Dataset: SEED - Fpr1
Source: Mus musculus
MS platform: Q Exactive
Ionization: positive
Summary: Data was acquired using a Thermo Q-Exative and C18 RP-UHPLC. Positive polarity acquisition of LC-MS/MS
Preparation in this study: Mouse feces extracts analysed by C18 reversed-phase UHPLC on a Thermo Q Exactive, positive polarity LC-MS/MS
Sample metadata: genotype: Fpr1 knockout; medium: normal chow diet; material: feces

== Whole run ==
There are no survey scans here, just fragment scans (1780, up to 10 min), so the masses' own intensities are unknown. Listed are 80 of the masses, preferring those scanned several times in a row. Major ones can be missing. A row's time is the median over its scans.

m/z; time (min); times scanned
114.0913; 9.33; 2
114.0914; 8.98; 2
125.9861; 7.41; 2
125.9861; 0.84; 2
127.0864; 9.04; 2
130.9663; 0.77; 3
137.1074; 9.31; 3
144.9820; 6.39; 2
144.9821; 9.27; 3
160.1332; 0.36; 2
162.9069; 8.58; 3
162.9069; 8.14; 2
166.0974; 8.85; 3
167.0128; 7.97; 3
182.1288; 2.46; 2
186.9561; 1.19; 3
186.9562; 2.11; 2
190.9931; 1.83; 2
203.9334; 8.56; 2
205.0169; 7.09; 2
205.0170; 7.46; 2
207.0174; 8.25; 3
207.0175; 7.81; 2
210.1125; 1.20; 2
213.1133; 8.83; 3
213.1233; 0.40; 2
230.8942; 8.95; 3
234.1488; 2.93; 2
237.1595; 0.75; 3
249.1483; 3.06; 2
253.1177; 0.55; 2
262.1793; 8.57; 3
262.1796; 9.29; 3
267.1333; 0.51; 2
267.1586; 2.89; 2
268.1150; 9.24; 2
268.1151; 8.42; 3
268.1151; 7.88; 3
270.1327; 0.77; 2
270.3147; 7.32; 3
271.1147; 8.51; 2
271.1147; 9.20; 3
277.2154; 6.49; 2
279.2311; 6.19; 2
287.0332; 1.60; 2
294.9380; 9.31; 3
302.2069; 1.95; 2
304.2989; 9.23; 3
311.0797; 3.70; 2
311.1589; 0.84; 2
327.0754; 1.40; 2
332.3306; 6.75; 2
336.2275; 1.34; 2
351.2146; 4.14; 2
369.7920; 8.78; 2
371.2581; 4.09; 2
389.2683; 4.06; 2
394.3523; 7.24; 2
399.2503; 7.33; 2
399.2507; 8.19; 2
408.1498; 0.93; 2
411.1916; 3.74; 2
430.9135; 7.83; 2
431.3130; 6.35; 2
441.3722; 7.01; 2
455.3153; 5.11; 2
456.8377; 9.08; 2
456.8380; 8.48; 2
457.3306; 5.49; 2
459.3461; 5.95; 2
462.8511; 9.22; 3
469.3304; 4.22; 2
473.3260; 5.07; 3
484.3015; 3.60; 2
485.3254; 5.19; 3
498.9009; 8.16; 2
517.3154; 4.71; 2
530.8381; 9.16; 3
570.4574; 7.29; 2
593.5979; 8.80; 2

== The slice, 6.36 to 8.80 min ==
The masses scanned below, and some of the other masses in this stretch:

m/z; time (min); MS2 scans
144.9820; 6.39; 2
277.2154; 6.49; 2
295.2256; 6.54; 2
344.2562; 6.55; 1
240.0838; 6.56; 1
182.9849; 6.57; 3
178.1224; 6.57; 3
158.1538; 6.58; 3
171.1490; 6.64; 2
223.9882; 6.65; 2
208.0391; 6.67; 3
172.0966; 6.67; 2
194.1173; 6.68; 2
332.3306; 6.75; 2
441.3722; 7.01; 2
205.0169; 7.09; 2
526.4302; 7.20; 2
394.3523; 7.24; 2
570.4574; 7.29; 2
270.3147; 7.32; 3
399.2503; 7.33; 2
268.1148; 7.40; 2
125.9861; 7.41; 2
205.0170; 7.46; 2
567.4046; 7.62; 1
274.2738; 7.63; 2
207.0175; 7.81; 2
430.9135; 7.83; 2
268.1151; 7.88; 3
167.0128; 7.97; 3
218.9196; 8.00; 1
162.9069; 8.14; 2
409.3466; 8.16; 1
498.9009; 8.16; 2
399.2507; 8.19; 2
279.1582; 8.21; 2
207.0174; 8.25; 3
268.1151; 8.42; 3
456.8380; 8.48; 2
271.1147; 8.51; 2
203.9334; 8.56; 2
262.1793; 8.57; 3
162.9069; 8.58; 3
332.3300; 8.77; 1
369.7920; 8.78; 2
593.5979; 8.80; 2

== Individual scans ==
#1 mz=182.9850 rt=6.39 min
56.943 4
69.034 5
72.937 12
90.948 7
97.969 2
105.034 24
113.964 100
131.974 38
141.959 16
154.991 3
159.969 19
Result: Reads as inorganic or metal-containing ion.

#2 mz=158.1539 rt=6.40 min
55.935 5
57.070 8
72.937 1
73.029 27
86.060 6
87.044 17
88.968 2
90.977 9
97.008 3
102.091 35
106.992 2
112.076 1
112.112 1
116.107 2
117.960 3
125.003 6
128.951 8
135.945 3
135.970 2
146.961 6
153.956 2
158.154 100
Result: Ion C9H20NO+, likely [M+H]+ of C9H19NO; structure open.

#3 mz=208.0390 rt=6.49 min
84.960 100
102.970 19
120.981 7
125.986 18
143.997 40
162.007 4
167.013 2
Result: Likely calcium adduct ion: CaC7H10N3O2+.

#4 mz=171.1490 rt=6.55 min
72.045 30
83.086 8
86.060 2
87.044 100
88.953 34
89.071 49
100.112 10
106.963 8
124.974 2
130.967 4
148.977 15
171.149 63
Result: Ion C9H19N2O+, likely [M+H]+ of C9H18N2O; structure open. Much of the strong signal is not assigned to this ion.

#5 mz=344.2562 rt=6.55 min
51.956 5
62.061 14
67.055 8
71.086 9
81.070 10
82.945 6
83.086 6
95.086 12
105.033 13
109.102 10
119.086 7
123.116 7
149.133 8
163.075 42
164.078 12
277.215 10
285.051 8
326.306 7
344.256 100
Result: By mass alone: 149.133 C11H17+, 123.116 C9H15+, 119.086 C9H11+, 109.102 C8H13+, 95.086 C7H11+, 83.086 C6H11+, 81.070 C6H9+, 71.086 C5H11+, 67.055 C5H7+, 62.061 C2H8NO+. Formula: undetermined. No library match.

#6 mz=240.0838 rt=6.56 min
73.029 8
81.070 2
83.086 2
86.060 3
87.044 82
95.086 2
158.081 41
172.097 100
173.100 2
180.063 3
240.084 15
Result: Tentative composition C9H15NNaO5+. This ion alone may not settle the call.
Fragment ions:
- 73.029 C3H5O2+
- 87.044 C4H7O2+
- 158.081 C7H12NO3+ (C2H3NaO2 lost)
- 172.097 C8H14NO3+ (CHNaO2 lost)
- 240.084 C9H15NNaO5+ (precursor)

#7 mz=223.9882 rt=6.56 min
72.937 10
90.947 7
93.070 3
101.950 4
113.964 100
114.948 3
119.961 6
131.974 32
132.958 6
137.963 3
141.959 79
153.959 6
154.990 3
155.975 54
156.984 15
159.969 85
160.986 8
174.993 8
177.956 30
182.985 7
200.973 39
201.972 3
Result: Reads as inorganic or metal-containing ion.

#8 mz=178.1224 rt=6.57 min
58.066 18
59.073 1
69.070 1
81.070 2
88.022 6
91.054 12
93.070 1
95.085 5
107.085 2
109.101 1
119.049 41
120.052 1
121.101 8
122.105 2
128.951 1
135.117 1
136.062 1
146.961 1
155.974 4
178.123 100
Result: Ion C11H16NO+, likely [M]+ of C11H16NO; structure open.
Structure candidates for C11H16NO [M]+, most likely first:
- (2-formylphenyl)methyl-trimethylazanium, C[N+](C)(C)Cc1ccccc1C=O (26%)
- trimethyl(phenacyl)azanium, C[N+](C)(C)CC(=O)c1ccccc1 (14%)
- (3-formylphenyl)methyl-trimethylazanium, C[N+](C)(C)Cc1cccc(C=O)c1 (12%)
- (4-formylphenyl)methyl-trimethylazanium, C[N+](C)(C)Cc1ccc(C=O)cc1 (10%)
- none of these (38%)
Fragment ions:
- 58.066 C3H8N+
- 81.070 C6H9+ (C5H7NO lost)
- 91.054 C7H7+ (C4H9NO lost)
- 95.085 C7H11+ (C4H5NO lost)
- 107.085 C8H11+ (C3H5NO lost)
- 119.049 C8H7O+ (C3H9N lost)
- 121.101 C9H13+ (C2H3NO lost)
- 178.123 C11H16NO+ (precursor)

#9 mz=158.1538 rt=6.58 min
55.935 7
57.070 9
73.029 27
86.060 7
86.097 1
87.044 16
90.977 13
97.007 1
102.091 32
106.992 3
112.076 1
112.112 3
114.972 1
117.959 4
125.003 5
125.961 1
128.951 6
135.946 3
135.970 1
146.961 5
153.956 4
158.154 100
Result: Ion C9H20NO+, likely [M+H]+ of C9H19NO; structure open.

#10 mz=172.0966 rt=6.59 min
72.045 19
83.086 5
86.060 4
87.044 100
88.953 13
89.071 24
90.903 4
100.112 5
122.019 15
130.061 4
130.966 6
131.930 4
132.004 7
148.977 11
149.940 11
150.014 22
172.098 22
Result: Tentative composition C8H14NO3+.
Fragment ions:
- 72.045 C3H6NO+
- 83.086 C6H11+ (C2H3NO3 lost)
- 87.044 C4H7O2+ (C4H7NO lost)
- 100.112 C6H14N+ (C2O3 lost)
- 172.098 C8H14NO3+ (precursor)

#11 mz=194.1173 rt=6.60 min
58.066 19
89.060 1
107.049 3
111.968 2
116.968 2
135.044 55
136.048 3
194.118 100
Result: Tentatively (4-carboxyphenyl)methyl-trimethylazanium, C[N+](C)(C)Cc1ccc(C(=O)O)cc1 (C11H16NO2, [M]+).
Structure candidates for C11H16NO2 [M]+, most likely first:
- (4-carboxyphenyl)methyl-trimethylazanium, C[N+](C)(C)Cc1ccc(C(=O)O)cc1 (58%)
- (3-carboxyphenyl)methyl-trimethylazanium, C[N+](C)(C)Cc1cccc(C(=O)O)c1 (6%)
- none of these (36%)
Fragment ions:
- 58.066 C3H8N+
- 107.049 C7H7O+ (C4H9NO lost)
- 135.044 C8H7O2+ (C3H9N lost)
- 194.118 C11H16NO2+ (precursor)

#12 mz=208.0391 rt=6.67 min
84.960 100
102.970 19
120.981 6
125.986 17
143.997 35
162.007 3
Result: Likely calcium adduct ion: CaC7H10N3O2+.

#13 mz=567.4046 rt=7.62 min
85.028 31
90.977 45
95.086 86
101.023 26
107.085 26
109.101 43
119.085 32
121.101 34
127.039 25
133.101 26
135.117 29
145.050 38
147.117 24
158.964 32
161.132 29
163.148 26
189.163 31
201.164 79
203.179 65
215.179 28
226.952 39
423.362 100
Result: Tentative composition C36H55O5+. Class: Prenol lipids.
Fragment ions:
- 85.028 C4H5O2+
- 95.086 C7H11+
- 101.023 C4H5O3+
- 107.085 C8H11+
- 109.101 C8H13+
- 119.085 C9H11+
- 121.101 C9H13+
- 127.039 C6H7O3+
- 133.101 C10H13+
- 135.117 C10H15+
- 145.050 C6H9O4+
- 147.117 C11H15+
- 161.132 C12H17+
- 163.148 C12H19+
- 189.163 C14H21+
- 201.164 C15H21+
- 203.179 C15H23+
- 215.179 C16H23+
- 423.362 C30H47O+

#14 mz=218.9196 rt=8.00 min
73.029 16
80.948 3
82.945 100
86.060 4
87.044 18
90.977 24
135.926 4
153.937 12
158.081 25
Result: Formula: undetermined. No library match.

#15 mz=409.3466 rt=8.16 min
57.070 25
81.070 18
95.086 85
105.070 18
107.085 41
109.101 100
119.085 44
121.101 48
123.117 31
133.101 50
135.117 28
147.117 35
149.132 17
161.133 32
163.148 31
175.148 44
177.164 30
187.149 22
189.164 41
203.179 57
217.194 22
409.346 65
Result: Composition C29H45O+; not identified further. A better scan would help confirm this.
Fragment ions:
- 57.070 C4H9+
- 81.070 C6H9+
- 95.086 C7H11+
- 105.070 C8H9+
- 107.085 C8H11+
- 109.101 C8H13+
- 119.085 C9H11+
- 121.101 C9H13+
- 123.117 C9H15+
- 133.101 C10H13+
- 135.117 C10H15+
- 147.117 C11H15+
- 149.132 C11H17+
- 161.133 C12H17+
- 163.148 C12H19+
- 175.148 C13H19+
- 177.164 C13H21+
- 187.149 C14H19+
- 189.164 C14H21+
- 203.179 C15H23+
- 217.194 C16H25+
- 409.346 C29H45O+ (precursor)

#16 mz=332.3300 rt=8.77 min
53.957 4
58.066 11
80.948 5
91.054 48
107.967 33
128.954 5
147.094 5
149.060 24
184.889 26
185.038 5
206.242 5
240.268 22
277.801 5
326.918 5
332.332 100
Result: [M]+ of C23H42N: Benzyl-dimethyl-tetradecylammonium, CCCCCCCCCCCCCC[N+](C)(C)Cc1ccccc1, or an isomer much like it.

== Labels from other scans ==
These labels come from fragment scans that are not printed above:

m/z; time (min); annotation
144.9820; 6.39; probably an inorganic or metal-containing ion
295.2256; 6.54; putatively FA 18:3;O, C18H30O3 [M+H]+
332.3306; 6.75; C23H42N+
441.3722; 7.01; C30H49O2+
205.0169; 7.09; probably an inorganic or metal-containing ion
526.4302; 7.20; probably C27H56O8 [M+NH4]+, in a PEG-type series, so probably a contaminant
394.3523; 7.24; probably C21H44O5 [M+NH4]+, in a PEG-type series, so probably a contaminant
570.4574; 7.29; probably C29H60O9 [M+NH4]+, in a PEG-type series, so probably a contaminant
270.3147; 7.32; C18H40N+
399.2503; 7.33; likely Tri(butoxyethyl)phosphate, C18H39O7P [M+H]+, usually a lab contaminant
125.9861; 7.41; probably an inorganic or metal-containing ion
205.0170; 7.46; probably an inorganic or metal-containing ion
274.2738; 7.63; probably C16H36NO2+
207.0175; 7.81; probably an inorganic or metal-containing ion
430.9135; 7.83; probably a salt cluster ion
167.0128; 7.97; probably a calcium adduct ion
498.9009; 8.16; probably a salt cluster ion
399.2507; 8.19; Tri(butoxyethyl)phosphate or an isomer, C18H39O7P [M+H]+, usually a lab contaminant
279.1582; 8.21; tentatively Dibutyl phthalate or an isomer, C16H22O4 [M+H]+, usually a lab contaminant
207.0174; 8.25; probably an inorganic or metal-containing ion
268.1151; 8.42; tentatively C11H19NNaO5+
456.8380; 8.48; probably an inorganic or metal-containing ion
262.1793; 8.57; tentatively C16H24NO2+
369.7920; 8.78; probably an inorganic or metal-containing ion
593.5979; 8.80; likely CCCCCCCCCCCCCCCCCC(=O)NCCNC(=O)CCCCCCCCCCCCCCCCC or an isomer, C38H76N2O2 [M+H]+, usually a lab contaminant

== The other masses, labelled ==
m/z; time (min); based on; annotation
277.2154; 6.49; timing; probably [M+H-H2O]+ of the molecule that gives 295.2256 (putatively FA 18:3;O)
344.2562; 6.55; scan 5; no label
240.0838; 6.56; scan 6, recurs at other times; tentatively C9H15NNaO5+ (perhaps background, or a peak's tail)
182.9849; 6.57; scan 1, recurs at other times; probably an inorganic or metal-containing ion (perhaps background, or a peak's tail)
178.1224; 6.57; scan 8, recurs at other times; probably C11H16NO [M]+ (perhaps background, or a peak's tail)
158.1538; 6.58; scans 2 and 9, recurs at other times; probably C9H19NO [M+H]+ (perhaps background, or a peak's tail)
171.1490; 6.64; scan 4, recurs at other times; probably C9H18N2O [M+H]+ (the spectrum may be mixed) (perhaps background, or a peak's tail)
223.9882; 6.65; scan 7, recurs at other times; probably an inorganic or metal-containing ion (perhaps background, or a peak's tail)
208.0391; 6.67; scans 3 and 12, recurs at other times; probably a calcium adduct ion (perhaps background, or a peak's tail)
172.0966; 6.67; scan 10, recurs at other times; tentatively C8H14NO3+ (perhaps background, or a peak's tail)
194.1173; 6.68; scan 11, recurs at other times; tentatively (4-carboxyphenyl)methyl-trimethylazanium, C11H16NO2 [M]+, usually a lab contaminant (perhaps background, or a peak's tail)
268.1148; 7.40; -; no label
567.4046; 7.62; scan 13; tentatively C36H55O5+
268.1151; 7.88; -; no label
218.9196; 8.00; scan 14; no label
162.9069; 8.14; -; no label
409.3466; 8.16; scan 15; probably C29H45O+
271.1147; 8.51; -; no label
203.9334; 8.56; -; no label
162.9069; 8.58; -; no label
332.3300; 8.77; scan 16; likely Benzyl-dimethyl-tetradecylammonium or an isomer, C23H42N [M]+, usually a lab contaminant

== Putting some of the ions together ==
- At 6.54 min, 2 masses probably come from one molecule, putatively FA 18:3;O (C18H30O3): 295.2256 [M+H]+ and 277.2154 [M+H-H2O]+.